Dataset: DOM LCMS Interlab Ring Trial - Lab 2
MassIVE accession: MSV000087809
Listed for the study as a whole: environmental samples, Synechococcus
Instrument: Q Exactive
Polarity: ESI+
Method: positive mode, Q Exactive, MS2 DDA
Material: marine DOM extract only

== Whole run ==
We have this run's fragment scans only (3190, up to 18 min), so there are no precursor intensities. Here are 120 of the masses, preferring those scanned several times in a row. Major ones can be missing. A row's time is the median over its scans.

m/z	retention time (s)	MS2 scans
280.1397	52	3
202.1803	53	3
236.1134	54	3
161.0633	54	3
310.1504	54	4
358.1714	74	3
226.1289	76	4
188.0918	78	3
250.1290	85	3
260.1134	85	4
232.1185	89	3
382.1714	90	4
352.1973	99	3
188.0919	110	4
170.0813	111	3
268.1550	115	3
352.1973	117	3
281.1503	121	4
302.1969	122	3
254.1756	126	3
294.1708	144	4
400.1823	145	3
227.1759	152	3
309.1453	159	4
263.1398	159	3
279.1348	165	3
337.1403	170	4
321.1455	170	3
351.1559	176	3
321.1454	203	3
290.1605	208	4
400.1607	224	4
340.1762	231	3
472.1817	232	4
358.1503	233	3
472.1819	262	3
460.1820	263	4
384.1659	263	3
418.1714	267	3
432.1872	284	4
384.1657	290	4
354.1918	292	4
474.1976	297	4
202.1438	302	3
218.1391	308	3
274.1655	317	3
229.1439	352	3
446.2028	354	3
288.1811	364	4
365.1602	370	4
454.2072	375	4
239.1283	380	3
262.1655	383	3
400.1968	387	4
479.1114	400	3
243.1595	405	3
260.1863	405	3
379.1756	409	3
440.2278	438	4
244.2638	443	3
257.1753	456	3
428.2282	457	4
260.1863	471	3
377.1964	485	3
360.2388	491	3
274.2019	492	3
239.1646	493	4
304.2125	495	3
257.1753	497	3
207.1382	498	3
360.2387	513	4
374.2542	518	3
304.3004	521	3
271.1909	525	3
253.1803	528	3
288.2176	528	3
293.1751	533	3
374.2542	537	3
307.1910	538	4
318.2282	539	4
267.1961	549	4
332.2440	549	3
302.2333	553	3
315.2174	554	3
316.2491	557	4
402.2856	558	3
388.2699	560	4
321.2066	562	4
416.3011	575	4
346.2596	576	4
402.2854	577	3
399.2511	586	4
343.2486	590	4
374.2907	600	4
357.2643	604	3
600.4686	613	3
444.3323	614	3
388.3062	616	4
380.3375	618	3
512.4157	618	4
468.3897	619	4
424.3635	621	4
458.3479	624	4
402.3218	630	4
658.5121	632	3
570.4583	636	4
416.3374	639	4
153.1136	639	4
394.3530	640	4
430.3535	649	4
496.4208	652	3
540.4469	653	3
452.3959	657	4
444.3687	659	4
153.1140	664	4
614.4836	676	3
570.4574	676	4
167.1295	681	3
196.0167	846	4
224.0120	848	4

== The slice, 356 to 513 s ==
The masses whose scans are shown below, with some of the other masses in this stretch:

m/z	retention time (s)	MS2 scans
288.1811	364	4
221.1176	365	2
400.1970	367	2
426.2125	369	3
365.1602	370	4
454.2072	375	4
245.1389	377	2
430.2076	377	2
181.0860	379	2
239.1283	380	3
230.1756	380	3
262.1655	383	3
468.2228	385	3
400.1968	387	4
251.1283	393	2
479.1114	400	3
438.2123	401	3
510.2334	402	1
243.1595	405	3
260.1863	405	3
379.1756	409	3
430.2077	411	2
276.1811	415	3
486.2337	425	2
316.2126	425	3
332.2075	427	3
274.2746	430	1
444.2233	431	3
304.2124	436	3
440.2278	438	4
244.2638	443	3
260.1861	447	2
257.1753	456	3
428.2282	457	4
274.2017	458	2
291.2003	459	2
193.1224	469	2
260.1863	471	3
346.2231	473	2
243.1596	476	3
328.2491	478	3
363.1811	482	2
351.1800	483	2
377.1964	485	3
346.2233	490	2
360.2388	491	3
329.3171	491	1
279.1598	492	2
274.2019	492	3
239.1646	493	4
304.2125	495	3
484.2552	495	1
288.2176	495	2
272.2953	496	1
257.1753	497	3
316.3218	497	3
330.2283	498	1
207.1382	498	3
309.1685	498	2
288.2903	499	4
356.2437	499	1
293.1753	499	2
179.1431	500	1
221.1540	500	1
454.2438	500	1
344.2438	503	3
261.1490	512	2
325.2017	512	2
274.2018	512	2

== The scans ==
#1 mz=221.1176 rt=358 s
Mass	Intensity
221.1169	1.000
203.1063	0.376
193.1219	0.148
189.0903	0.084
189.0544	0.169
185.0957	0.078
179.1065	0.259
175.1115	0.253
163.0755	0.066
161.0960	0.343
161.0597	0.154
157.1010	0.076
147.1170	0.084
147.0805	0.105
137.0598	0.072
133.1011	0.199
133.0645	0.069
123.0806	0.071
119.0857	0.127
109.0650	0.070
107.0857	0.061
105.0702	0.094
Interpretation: The ion is C13H17O3+.
Peaks: 105.0702 C8H9+; 107.0857 C8H11+; 109.0650 C7H9O+; 119.0857 C9H11+; 133.0645 C9H9O+ loss of C4H8O2; 133.1011 C10H13+ loss of C3H4O3; 137.0598 C8H9O2+ loss of C5H8O; 147.0805 C10H11O+ loss of C3H6O2; 147.1170 C11H15+ loss of C2H2O3; 157.1010 C12H13+ loss of CH2O2 + H2O; 161.0597 C10H9O2+ loss of C3H8O; 161.0960 C11H13O+ loss of C2H4O2; 163.0755 C10H11O2+ loss of C3H6O; 175.1115 C12H15O+ loss of CH2O2; 179.1065 C11H15O2+ loss of C2H2O; 185.0957 C13H13O+ loss of 2 H2O; 189.0903 C12H13O2+ loss of CH4O; 193.1219 C12H17O2+ loss of CO; 203.1063 C13H15O2+ loss of H2O; 221.1169 C13H17O3+ precursor

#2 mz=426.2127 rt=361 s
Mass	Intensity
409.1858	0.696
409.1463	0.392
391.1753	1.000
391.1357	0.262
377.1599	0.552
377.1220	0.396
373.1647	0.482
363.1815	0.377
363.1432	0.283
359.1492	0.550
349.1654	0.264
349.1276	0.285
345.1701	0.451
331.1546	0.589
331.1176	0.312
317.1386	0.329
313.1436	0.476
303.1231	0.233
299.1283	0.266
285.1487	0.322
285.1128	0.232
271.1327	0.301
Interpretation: C21H32NO8+; most likely C21H28O8 as [M+NH4]+. No structure assigned.
Peaks: 285.1487 C18H21O3+; 299.1283 C18H19O4+; 313.1436 C19H21O4+; 317.1386 C18H21O5+; 331.1176 C18H19O6+; 331.1546 C19H23O5+; 345.1701 C20H25O5+; 349.1276 C18H21O7+; 349.1654 C19H25O6+ loss of C2H7NO2; 359.1492 C20H23O6+; 363.1432 C19H23O7+; 363.1815 C20H27O6+ loss of CH5NO2; 373.1647 C21H25O6+ loss of 2 H2O + NH3; 377.1599 C20H25O7+; 391.1753 C21H27O7+ loss of H2O + NH3; 409.1858 C21H29O8+ loss of NH3

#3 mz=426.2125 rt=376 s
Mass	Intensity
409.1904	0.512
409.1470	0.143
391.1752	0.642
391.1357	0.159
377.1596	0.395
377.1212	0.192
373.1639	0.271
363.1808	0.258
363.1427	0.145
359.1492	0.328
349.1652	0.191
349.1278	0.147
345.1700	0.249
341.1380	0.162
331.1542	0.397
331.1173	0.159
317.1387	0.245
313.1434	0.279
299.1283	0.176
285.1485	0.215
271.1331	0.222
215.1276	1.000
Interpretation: C21H32NO8+; most likely C21H28O8 as [M+NH4]+. No structure assigned. A better scan would help confirm this.
Peaks: 215.1276 C11H19O4+; 285.1485 C18H21O3+; 299.1283 C18H19O4+; 313.1434 C19H21O4+; 317.1387 C18H21O5+; 331.1173 C18H19O6+; 331.1542 C19H23O5+; 341.1380 C20H21O5+; 345.1700 C20H25O5+; 349.1278 C18H21O7+; 349.1652 C19H25O6+ loss of C2H7NO2; 359.1492 C20H23O6+; 363.1427 C19H23O7+; 363.1808 C20H27O6+ loss of CH5NO2; 373.1639 C21H25O6+ loss of 2 H2O + NH3; 377.1596 C20H25O7+; 391.1752 C21H27O7+ loss of H2O + NH3

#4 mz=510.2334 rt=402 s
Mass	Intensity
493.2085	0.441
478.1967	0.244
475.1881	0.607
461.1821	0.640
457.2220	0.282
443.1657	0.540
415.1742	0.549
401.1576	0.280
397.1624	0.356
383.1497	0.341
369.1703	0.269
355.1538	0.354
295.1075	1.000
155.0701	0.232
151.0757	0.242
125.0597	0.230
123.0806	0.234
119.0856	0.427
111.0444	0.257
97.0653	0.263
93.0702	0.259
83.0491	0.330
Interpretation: Ion formula probably C25H36NO10+.
Peaks: 83.0491 C5H7O+; 93.0702 C7H9+; 97.0653 C6H9O+; 111.0444 C6H7O2+; 119.0856 C9H11+; 125.0597 C7H9O2+; 151.0757 C9H11O2+; 155.0701 C8H11O3+; 369.1703 C22H25O5+; 383.1497 C22H23O6+; 415.1742 C23H27O7+; 461.1821 C24H29O9+; 493.2085 C25H33O10+ loss of NH3

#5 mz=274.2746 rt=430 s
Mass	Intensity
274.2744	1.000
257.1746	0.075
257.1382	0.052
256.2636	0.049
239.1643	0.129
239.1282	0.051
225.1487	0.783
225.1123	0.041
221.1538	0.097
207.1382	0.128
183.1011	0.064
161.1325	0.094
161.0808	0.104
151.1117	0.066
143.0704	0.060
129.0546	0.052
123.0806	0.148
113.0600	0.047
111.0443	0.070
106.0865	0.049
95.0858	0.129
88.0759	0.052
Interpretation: Ion formula probably C16H36NO2+.

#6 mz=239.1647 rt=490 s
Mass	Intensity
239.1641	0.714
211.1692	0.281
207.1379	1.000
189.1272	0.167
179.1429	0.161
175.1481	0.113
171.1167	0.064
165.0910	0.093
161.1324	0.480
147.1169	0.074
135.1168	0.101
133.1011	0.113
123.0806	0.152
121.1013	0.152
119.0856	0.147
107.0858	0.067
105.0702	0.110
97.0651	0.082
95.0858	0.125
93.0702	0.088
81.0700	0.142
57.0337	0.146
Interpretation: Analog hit: Methyl jasmonate | CCC=CCC1C(=O)CCC1CC(=O)OC | [M+H]+ | delta +14.0157 | +CH2. Formula C14H22O3, [M+H]+. Most simply one more CH2 (methylated form or homolog), position undetermined. The scaffold is a hypothesis.
Peaks: 57.0337 C3H5O+; 81.0700 C6H9+; 93.0702 C7H9+; 95.0858 C7H11+; 97.0651 C6H9O+; 105.0702 C8H9+; 107.0858 C8H11+; 119.0856 C9H11+; 121.1013 C9H13+; 133.1011 C10H13+; 135.1168 C10H15+; 147.1169 C11H15+ loss of C3H8O3; 161.1324 C12H17+ loss of C2H6O3; 165.0910 C10H13O2+ loss of C4H10O; 175.1481 C13H19+ loss of CH2O2 + H2O; 179.1429 C12H19O+ loss of C2H4O2; 189.1272 C13H17O+; 207.1379 C13H19O2+ loss of CH4O; 239.1641 C14H23O3+ precursor

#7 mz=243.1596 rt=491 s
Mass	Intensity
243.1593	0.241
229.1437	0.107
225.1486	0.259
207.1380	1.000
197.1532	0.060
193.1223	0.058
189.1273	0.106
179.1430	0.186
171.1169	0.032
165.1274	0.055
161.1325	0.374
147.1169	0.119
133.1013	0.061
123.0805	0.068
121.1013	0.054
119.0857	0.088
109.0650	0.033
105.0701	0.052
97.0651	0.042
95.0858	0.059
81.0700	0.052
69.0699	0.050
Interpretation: The ion is C13H23O4+.
Peaks: 69.0699 C5H9+; 81.0700 C6H9+; 95.0858 C7H11+; 97.0651 C6H9O+; 105.0701 C8H9+; 119.0857 C9H11+; 121.1013 C9H13+; 133.1013 C10H13+; 147.1169 C11H15+; 161.1325 C12H17+; 165.1274 C11H17O+ loss of C2H6O3; 179.1430 C12H19O+ loss of CH2O2 + H2O; 189.1273 C13H17O+ loss of 3 H2O; 193.1223 C12H17O2+; 197.1532 C12H21O2+ loss of CH2O2; 207.1380 C13H19O2+ loss of 2 H2O; 225.1486 C13H21O3+ loss of H2O; 229.1437 C12H21O4+ loss of CH2; 243.1593 C13H23O4+ precursor

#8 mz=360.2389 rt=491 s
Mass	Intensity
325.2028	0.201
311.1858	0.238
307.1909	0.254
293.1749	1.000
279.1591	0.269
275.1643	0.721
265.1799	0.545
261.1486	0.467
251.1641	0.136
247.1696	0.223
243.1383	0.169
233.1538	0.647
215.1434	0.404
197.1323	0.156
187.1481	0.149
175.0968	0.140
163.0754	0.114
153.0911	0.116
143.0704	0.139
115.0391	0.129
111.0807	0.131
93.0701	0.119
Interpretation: C18H34NO6+; most likely C18H30O6 as [M+NH4]+. No structure assigned.
Peaks: 93.0701 C7H9+; 111.0807 C7H11O+; 115.0391 C5H7O3+; 143.0704 C7H11O3+; 153.0911 C9H13O2+; 163.0754 C10H11O2+; 175.0968 C8H15O4+; 187.1481 C14H19+; 197.1323 C15H17+; 215.1434 C15H19O+; 233.1538 C15H21O2+; 243.1383 C16H19O2+; 247.1696 C16H23O2+; 251.1641 C15H23O3+; 261.1486 C16H21O3+; 265.1799 C16H25O3+; 275.1643 C17H23O3+; 279.1591 C16H23O4+; 293.1749 C17H25O4+; 307.1909 C18H27O4+ loss of 2 H2O + NH3; 311.1858 C17H27O5+; 325.2028 C18H29O5+ loss of H2O + NH3

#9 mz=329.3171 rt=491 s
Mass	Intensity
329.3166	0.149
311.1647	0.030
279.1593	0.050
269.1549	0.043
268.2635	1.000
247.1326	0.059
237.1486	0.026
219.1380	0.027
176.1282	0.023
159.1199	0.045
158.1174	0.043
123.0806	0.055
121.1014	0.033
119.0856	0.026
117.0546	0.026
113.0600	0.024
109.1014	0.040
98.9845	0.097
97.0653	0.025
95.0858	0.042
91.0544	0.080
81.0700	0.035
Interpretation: C19H41N2O2+; most likely C19H40N2O2 as [M+H]+. No structure assigned.
Peaks: 91.0544 C7H7+; 95.0858 C7H11+; 109.1014 C8H13+; 158.1174 C8H16NO2+; 268.2635 C17H34NO+ loss of C2H7NO; 329.3166 C19H41N2O2+ precursor
Chance of each structure for C19H40N2O2 [M+H]+: N,N-dimethyl-3-(tetradecanoylamino)propan-1-amine oxide, CCCCCCCCCCCCCC(=O)NCCC[N+](C)(C)[O-] 20%; something else 80%

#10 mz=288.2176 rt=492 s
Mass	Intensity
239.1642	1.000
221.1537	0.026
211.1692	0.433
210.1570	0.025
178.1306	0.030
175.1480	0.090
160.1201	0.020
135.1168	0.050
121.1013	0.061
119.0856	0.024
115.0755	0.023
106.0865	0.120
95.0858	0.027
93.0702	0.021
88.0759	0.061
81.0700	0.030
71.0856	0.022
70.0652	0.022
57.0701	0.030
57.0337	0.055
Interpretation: The ion is C15H30NO4+.
Peaks: 57.0337 C3H5O+; 121.1013 C9H13+; 135.1168 C10H15+; 175.1480 C13H19+; 211.1692 C13H23O2+ loss of C2H7NO2; 239.1642 C14H23O3+

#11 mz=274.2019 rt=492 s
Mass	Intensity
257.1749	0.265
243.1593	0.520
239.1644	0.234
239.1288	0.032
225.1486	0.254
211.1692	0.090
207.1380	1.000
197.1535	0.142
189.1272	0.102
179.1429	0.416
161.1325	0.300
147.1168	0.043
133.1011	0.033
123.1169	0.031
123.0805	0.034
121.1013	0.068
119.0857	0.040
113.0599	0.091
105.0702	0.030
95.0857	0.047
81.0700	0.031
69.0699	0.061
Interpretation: The ion is C14H28NO4+.
Peaks: 69.0699 C5H9+; 95.0857 C7H11+; 113.0599 C6H9O2+; 119.0857 C9H11+; 121.1013 C9H13+; 147.1168 C11H15+; 161.1325 C12H17+; 179.1429 C12H19O+; 189.1272 C13H17O+; 197.1535 C12H21O2+ loss of C2H7NO2; 207.1380 C13H19O2+; 211.1692 C13H23O2+ loss of CH5NO2; 225.1486 C13H21O3+; 239.1644 C14H23O3+ loss of H2O + NH3; 243.1593 C13H23O4+ loss of CH5N; 257.1749 C14H25O4+ loss of NH3

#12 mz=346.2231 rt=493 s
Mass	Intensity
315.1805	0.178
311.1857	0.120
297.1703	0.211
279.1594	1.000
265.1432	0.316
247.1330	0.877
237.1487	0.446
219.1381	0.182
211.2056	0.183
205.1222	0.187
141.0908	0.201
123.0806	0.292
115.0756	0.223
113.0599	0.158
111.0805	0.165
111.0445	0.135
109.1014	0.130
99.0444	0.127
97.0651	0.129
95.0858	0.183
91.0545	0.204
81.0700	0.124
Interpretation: C17H32NO6+; most likely C17H28O6 as [M+NH4]+. No structure assigned.
Peaks: 81.0700 C6H9+; 91.0545 C7H7+; 95.0858 C7H11+; 97.0651 C6H9O+; 99.0444 C5H7O2+; 109.1014 C8H13+; 111.0445 C6H7O2+; 111.0805 C7H11O+; 113.0599 C6H9O2+; 115.0756 C6H11O2+; 141.0908 C8H13O2+; 211.2056 C14H27O+; 219.1381 C14H19O2+; 237.1487 C14H21O3+; 247.1330 C15H19O3+; 265.1432 C15H21O4+; 279.1594 C16H23O4+; 297.1703 C16H25O5+; 311.1857 C17H27O5+ loss of H2O + NH3; 315.1805 C16H27O6+ loss of CH5N

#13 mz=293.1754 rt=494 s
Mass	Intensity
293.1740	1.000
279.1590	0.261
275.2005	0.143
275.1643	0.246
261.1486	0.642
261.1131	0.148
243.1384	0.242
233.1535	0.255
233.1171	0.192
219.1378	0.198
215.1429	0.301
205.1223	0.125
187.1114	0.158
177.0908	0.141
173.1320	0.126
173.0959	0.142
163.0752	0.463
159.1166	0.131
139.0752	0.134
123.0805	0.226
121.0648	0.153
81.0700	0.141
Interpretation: The ion is C17H25O4+.
Peaks: 81.0700 C6H9+; 121.0648 C8H9O+; 139.0752 C8H11O2+; 159.1166 C12H15+; 163.0752 C10H11O2+; 173.0959 C12H13O+; 173.1320 C13H17+; 177.0908 C11H13O2+; 187.1114 C13H15O+; 205.1223 C13H17O2+ loss of C4H8O2; 215.1429 C15H19O+ loss of C2H6O3; 219.1378 C14H19O2+ loss of C3H6O2; 233.1171 C14H17O3+ loss of C3H8O; 233.1535 C15H21O2+ loss of C2H4O2; 243.1384 C16H19O2+; 261.1486 C16H21O3+ loss of CH4O; 275.1643 C17H23O3+ loss of H2O; 279.1590 C16H23O4+ loss of CH2; 293.1740 C17H25O4+ precursor

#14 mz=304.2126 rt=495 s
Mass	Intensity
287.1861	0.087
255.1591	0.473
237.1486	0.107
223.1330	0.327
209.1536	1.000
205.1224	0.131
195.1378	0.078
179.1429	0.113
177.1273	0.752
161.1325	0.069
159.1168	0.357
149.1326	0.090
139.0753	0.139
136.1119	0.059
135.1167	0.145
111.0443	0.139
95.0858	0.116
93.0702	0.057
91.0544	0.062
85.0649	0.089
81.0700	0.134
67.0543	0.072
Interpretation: The ion is C15H30NO5+.
Peaks: 67.0543 C5H7+; 81.0700 C6H9+; 85.0649 C5H9O+; 91.0544 C7H7+; 93.0702 C7H9+; 95.0858 C7H11+; 111.0443 C6H7O2+; 135.1167 C10H15+; 139.0753 C8H11O2+; 149.1326 C11H17+; 159.1168 C12H15+; 161.1325 C12H17+; 177.1273 C12H17O+; 179.1429 C12H19O+; 195.1378 C12H19O2+; 205.1224 C13H17O2+; 209.1536 C13H21O2+; 223.1330 C13H19O3+; 237.1486 C14H21O3+; 255.1591 C14H23O4+; 287.1861 C15H27O5+ loss of NH3

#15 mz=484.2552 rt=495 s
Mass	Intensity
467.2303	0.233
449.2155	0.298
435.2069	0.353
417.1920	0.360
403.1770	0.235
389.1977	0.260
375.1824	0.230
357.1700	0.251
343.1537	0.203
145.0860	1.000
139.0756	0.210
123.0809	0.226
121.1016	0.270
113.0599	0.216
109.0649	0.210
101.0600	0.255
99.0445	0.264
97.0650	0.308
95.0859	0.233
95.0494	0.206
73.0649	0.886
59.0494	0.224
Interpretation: C24H38NO9+ fits the precursor's mass; [M+NH4]+ of C24H34O9. Structure not assigned.
Peaks: 59.0494 C3H7O+; 73.0649 C4H9O+; 95.0494 C6H7O+; 95.0859 C7H11+; 97.0650 C6H9O+; 99.0445 C5H7O2+; 101.0600 C5H9O2+; 109.0649 C7H9O+; 113.0599 C6H9O2+; 121.1016 C9H13+; 139.0756 C8H11O2+; 145.0860 C7H13O3+; 357.1700 C21H25O5+; 375.1824 C21H27O6+; 389.1977 C22H29O6+; 403.1770 C22H27O7+; 417.1920 C23H29O7+; 449.2155 C24H33O8+ loss of H2O + NH3; 467.2303 C24H35O9+ loss of NH3

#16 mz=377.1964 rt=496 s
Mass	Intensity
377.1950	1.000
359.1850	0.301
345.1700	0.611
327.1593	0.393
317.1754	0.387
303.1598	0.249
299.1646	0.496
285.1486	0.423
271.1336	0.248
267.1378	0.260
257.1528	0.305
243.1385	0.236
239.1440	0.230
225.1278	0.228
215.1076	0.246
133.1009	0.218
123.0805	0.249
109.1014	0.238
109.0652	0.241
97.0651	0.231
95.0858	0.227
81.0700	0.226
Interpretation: C21H29O6+; most likely C21H28O6 as [M+H]+. No structure assigned. Class: Prenol lipids. A better scan would help confirm this.
Peaks: 81.0700 C6H9+; 95.0858 C7H11+; 97.0651 C6H9O+; 109.0652 C7H9O+; 109.1014 C8H13+; 133.1009 C10H13+; 215.1076 C14H15O2+; 225.1278 C16H17O+; 239.1440 C17H19O+; 243.1385 C16H19O2+; 257.1528 C17H21O2+; 267.1378 C18H19O2+; 271.1336 C17H19O3+; 285.1486 C18H21O3+ loss of C3H8O3; 299.1646 C19H23O3+ loss of C2H6O3; 303.1598 C18H23O4+ loss of C3H6O2; 317.1754 C19H25O4+ loss of C2H4O2; 327.1593 C20H23O4+; 345.1700 C20H25O5+ loss of CH4O; 359.1850 C21H27O5+ loss of H2O; 377.1950 C21H29O6+ precursor

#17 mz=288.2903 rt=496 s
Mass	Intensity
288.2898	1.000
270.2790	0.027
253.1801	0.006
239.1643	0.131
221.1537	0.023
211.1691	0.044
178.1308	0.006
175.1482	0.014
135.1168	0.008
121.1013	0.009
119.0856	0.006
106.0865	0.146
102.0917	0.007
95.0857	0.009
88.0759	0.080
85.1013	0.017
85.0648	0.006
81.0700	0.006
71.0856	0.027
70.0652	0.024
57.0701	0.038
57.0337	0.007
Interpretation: The ion is C17H38NO2+.
Peaks: 57.0337 C3H5O+; 57.0701 C4H9+; 71.0856 C5H11+; 81.0700 C6H9+; 85.0648 C5H9O+; 85.1013 C6H13+; 95.0857 C7H11+; 121.1013 C9H13+; 135.1168 C10H15+; 270.2790 C17H36NO+ loss of H2O; 288.2898 C17H38NO2+ precursor

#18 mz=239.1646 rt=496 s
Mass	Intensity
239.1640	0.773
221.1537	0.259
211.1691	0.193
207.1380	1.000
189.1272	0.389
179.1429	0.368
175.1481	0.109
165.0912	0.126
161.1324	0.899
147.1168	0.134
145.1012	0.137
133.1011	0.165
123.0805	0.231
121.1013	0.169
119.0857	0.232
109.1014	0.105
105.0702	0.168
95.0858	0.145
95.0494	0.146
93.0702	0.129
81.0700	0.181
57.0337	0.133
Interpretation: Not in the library, but it fragments like Methyl jasmonate (CCC=CCC1C(=O)CCC1CC(=O)OC) offset by +14.0157 = +CH2. Ion C14H23O3+, neutral C14H22O3. Most simply one more CH2 (methylated form or homolog), position undetermined. Treat the relationship as a lead only.
Peaks: 57.0337 C3H5O+; 81.0700 C6H9+; 93.0702 C7H9+; 95.0494 C6H7O+; 95.0858 C7H11+; 105.0702 C8H9+; 109.1014 C8H13+; 119.0857 C9H11+; 121.1013 C9H13+; 133.1011 C10H13+; 145.1012 C11H13+; 147.1168 C11H15+ loss of C3H8O3; 161.1324 C12H17+ loss of C2H6O3; 165.0912 C10H13O2+ loss of C4H10O; 175.1481 C13H19+ loss of CH2O2 + H2O; 179.1429 C12H19O+ loss of C2H4O2; 189.1272 C13H17O+; 207.1380 C13H19O2+ loss of CH4O; 221.1537 C14H21O2+ loss of H2O; 239.1640 C14H23O3+ precursor

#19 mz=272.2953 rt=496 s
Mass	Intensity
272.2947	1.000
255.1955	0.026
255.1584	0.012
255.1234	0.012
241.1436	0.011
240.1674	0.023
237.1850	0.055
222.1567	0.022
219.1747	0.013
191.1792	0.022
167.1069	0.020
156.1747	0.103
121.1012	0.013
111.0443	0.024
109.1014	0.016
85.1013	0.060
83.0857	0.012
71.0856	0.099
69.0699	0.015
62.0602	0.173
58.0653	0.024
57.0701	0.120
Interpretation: C17H38NO+; most likely C17H37NO as [M+H]+. No structure assigned.
Peaks: 57.0701 C4H9+; 58.0653 C3H8N+; 62.0602 C2H8NO+; 69.0699 C5H9+; 71.0856 C5H11+; 83.0857 C6H11+; 85.1013 C6H13+; 109.1014 C8H13+; 156.1747 C10H22N+; 272.2947 C17H38NO+ precursor

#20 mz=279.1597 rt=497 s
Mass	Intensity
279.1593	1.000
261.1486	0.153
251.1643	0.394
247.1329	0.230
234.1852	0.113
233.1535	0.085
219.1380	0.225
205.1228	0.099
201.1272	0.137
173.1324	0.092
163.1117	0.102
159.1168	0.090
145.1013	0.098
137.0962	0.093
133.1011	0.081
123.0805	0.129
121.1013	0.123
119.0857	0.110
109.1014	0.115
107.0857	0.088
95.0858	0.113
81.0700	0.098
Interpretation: The ion is C16H23O4+.
Peaks: 81.0700 C6H9+; 95.0858 C7H11+; 107.0857 C8H11+; 109.1014 C8H13+; 119.0857 C9H11+; 121.1013 C9H13+; 133.1011 C10H13+; 137.0962 C9H13O+; 145.1013 C11H13+; 159.1168 C12H15+; 163.1117 C11H15O+; 173.1324 C13H17+; 201.1272 C14H17O+ loss of C2H6O3; 205.1228 C13H17O2+ loss of C3H6O2; 219.1380 C14H19O2+ loss of C2H4O2; 233.1535 C15H21O2+ loss of CH2O2; 247.1329 C15H19O3+ loss of CH4O; 251.1643 C15H23O3+ loss of CO; 261.1486 C16H21O3+ loss of H2O; 279.1593 C16H23O4+ precursor

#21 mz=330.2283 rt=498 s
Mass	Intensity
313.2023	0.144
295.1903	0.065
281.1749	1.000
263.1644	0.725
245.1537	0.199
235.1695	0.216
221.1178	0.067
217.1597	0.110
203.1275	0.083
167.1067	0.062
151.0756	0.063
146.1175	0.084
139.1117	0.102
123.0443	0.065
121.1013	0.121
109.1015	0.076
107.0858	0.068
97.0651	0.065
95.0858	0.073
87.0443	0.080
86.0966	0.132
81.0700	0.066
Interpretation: The ion is C17H32NO5+.
Peaks: 81.0700 C6H9+; 87.0443 C4H7O2+; 95.0858 C7H11+; 97.0651 C6H9O+; 107.0858 C8H11+; 109.1015 C8H13+; 121.1013 C9H13+; 123.0443 C7H7O2+; 139.1117 C9H15O+; 151.0756 C9H11O2+; 167.1067 C10H15O2+; 203.1275 C10H19O4+; 217.1597 C15H21O+; 235.1695 C15H23O2+; 245.1537 C16H21O2+; 263.1644 C16H23O3+; 281.1749 C16H25O4+; 295.1903 C17H27O4+ loss of H2O + NH3; 313.2023 C17H29O5+ loss of NH3

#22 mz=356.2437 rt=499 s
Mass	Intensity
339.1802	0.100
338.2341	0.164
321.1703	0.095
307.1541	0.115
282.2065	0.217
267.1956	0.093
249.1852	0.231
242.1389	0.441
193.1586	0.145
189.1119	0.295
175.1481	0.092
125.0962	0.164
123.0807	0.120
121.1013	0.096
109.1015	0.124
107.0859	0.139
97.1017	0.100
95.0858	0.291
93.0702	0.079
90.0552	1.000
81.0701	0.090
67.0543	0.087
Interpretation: C19H34NO5+; most likely C19H33NO5 as [M+H]+. No structure assigned.
Peaks: 67.0543 C5H7+; 81.0701 C6H9+; 90.0552 C3H8NO2+; 93.0702 C7H9+; 95.0858 C7H11+; 97.1017 C7H13+; 107.0859 C8H11+; 109.1015 C8H13+; 121.1013 C9H13+; 125.0962 C8H13O+; 175.1481 C13H19+; 189.1119 C9H17O4+; 193.1586 C13H21O+; 242.1389 C12H20NO4+; 249.1852 C16H25O2+; 267.1956 C16H27O3+ loss of C3H7NO2; 282.2065 C16H28NO3+ loss of C3H6O2; 338.2341 C19H32NO4+ loss of H2O

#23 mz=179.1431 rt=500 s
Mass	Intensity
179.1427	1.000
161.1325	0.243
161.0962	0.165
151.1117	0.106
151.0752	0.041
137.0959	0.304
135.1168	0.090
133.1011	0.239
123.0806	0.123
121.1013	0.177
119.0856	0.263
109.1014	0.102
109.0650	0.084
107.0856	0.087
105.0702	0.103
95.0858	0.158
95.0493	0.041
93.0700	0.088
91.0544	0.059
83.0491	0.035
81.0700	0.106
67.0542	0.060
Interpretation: The ion is C12H19O+.
Peaks: 67.0542 C5H7+; 81.0700 C6H9+ loss of C6H10O; 83.0491 C5H7O+ loss of C7H12; 91.0544 C7H7+ loss of C5H12O; 93.0700 C7H9+ loss of C5H10O; 95.0493 C6H7O+ loss of C6H12; 95.0858 C7H11+ loss of C5H8O; 105.0702 C8H9+ loss of C4H10O; 107.0856 C8H11+ loss of C4H8O; 109.0650 C7H9O+ loss of C5H10; 109.1014 C8H13+ loss of C4H6O; 119.0856 C9H11+ loss of C3H8O; 121.1013 C9H13+ loss of C3H6O; 133.1011 C10H13+ loss of C2H6O; 135.1168 C10H15+ loss of C2H4O; 137.0959 C9H13O+ loss of C3H6; 151.1117 C10H15O+ loss of C2H4; 161.1325 C12H17+ loss of H2O; 179.1427 C12H19O+ precursor

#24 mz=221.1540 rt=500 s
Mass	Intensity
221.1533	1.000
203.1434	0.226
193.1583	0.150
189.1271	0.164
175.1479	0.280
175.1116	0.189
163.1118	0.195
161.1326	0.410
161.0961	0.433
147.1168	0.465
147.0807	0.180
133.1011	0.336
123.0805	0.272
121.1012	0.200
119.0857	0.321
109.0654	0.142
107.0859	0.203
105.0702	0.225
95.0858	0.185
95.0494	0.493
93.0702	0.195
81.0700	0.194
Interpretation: The ion is C14H21O2+.
Peaks: 81.0700 C6H9+; 93.0702 C7H9+; 95.0494 C6H7O+; 95.0858 C7H11+; 105.0702 C8H9+; 107.0859 C8H11+; 109.0654 C7H9O+; 119.0857 C9H11+; 121.1012 C9H13+; 133.1011 C10H13+ loss of C4H8O2; 147.0807 C10H11O+ loss of C4H10O; 147.1168 C11H15+ loss of C3H6O2; 161.0961 C11H13O+ loss of C3H8O; 161.1326 C12H17+ loss of C2H4O2; 163.1118 C11H15O+ loss of C3H6O; 175.1116 C12H15O+ loss of C2H6O; 175.1479 C13H19+ loss of CH2O2; 189.1271 C13H17O+ loss of CH4O; 193.1583 C13H21O+ loss of CO; 203.1434 C14H19O+ loss of H2O; 221.1533 C14H21O2+ precursor

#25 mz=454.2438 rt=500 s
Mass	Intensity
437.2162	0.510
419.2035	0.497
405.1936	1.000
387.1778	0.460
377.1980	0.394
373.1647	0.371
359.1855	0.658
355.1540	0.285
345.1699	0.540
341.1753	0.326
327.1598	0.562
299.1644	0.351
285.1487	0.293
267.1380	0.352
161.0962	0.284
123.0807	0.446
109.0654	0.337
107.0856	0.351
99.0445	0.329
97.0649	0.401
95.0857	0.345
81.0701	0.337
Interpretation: Ion formula probably C23H36NO8+.
Peaks: 81.0701 C6H9+; 95.0857 C7H11+; 97.0649 C6H9O+; 99.0445 C5H7O2+; 107.0856 C8H11+; 109.0654 C7H9O+; 161.0962 C11H13O+; 327.1598 C20H23O4+; 341.1753 C21H25O4+; 345.1699 C20H25O5+; 355.1540 C21H23O5+; 359.1855 C21H27O5+; 373.1647 C21H25O6+; 377.1980 C21H29O6+ loss of C2H7NO2; 437.2162 C23H33O8+ loss of NH3

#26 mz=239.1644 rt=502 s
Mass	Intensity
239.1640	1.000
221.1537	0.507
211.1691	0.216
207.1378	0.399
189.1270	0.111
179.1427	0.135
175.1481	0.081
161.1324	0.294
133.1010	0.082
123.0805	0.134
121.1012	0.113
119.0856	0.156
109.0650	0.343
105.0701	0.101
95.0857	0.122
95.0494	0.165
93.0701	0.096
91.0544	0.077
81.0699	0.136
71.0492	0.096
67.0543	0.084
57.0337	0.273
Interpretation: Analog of Methyl jasmonate (CCC=CCC1C(=O)CCC1CC(=O)OC); mass difference +14.0157, +CH2. Formula C14H22O3, [M+H]+. Treat the relationship as a lead only.
Peaks: 57.0337 C3H5O+; 67.0543 C5H7+; 71.0492 C4H7O+; 81.0699 C6H9+; 91.0544 C7H7+; 93.0701 C7H9+; 95.0494 C6H7O+; 95.0857 C7H11+; 105.0701 C8H9+; 109.0650 C7H9O+; 119.0856 C9H11+; 121.1012 C9H13+; 133.1010 C10H13+; 161.1324 C12H17+ loss of C2H6O3; 175.1481 C13H19+ loss of CH2O2 + H2O; 179.1427 C12H19O+ loss of C2H4O2; 189.1270 C13H17O+; 207.1378 C13H19O2+ loss of CH4O; 221.1537 C14H21O2+ loss of H2O; 239.1640 C14H23O3+ precursor

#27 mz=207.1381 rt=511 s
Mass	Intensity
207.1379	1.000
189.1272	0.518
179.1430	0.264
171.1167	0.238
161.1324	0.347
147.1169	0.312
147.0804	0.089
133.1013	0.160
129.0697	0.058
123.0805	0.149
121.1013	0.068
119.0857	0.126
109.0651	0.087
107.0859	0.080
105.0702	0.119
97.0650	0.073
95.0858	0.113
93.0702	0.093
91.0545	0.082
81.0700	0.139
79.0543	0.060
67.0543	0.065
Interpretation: The ion is C13H19O2+.
Peaks: 67.0543 C5H7+; 79.0543 C6H7+; 81.0700 C6H9+; 91.0545 C7H7+; 93.0702 C7H9+; 95.0858 C7H11+; 97.0650 C6H9O+; 105.0702 C8H9+; 107.0859 C8H11+; 109.0651 C7H9O+ loss of C6H10O; 119.0857 C9H11+ loss of C4H8O2; 121.1013 C9H13+ loss of C4H6O2; 129.0697 C10H9+; 133.1013 C10H13+ loss of C3H6O2; 147.0804 C10H11O+ loss of C3H8O; 147.1169 C11H15+ loss of C2H4O2; 161.1324 C12H17+ loss of CH2O2; 171.1167 C13H15+ loss of 2 H2O; 179.1430 C12H19O+ loss of CO; 189.1272 C13H17O+ loss of H2O; 207.1379 C13H19O2+ precursor

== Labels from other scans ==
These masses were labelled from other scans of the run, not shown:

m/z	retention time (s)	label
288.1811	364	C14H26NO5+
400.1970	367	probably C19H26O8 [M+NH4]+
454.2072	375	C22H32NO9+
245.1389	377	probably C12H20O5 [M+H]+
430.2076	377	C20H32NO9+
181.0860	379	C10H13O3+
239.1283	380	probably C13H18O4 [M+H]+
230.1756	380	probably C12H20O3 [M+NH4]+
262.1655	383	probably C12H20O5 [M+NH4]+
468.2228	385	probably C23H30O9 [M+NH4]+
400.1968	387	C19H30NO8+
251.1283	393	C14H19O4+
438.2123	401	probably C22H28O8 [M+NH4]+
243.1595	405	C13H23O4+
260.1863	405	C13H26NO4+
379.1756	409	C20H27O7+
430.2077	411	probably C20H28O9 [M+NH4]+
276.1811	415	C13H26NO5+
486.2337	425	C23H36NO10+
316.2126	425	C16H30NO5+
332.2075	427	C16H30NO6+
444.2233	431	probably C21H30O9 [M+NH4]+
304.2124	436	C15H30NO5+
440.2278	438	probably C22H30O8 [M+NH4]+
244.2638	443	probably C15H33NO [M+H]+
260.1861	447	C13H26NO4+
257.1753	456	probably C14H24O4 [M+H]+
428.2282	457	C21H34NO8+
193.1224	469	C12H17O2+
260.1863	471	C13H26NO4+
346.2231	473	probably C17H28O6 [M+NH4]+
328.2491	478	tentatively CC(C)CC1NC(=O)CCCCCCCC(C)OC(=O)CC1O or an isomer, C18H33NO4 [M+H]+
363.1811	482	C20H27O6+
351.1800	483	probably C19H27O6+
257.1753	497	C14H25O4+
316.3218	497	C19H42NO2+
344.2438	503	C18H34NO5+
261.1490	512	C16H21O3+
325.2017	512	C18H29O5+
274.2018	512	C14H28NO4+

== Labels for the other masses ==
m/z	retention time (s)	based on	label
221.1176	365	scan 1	C13H17O3+
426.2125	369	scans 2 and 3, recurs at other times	probably C21H28O8 [M+NH4]+ (perhaps background, or a peak's tail)
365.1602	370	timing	probably [M+H-H2O]+ of the molecule that gives 400.1970 (C19H26O8)
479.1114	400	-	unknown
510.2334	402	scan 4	tentatively C25H36NO10+
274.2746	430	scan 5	tentatively C16H36NO2+
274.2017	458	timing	probably [M+NH4]+ of the molecule that gives 257.1753 (C14H24O4)
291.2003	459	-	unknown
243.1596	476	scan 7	C13H23O4+
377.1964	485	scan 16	probably C21H28O6 [M+H]+
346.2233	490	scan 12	probably C17H28O6 [M+NH4]+
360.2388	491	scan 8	probably C18H30O6 [M+NH4]+
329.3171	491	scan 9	probably C19H40N2O2 [M+H]+
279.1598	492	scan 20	C16H23O4+
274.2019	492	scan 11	C14H28NO4+
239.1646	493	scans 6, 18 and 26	probably C14H22O3 [M+H]+
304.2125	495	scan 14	C15H30NO5+
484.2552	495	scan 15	probably C24H34O9 [M+NH4]+
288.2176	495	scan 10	C15H30NO4+
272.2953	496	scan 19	probably C17H37NO [M+H]+
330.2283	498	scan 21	C17H32NO5+
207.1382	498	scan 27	C13H19O2+
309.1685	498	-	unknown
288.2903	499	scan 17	C17H38NO2+
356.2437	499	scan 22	probably C19H33NO5 [M+H]+
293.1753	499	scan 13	C17H25O4+
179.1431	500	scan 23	C12H19O+
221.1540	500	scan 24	C14H21O2+
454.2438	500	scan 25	tentatively C23H36NO8+

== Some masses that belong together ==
- At 367 s, 2 masses probably come from one molecule, C19H26O8: 400.1970 [M+NH4]+ and 365.1602 [M+H-H2O]+.
- At 456 s, 2 masses probably come from one molecule, C14H24O4: 257.1753 [M+H]+ and 274.2017 [M+NH4]+.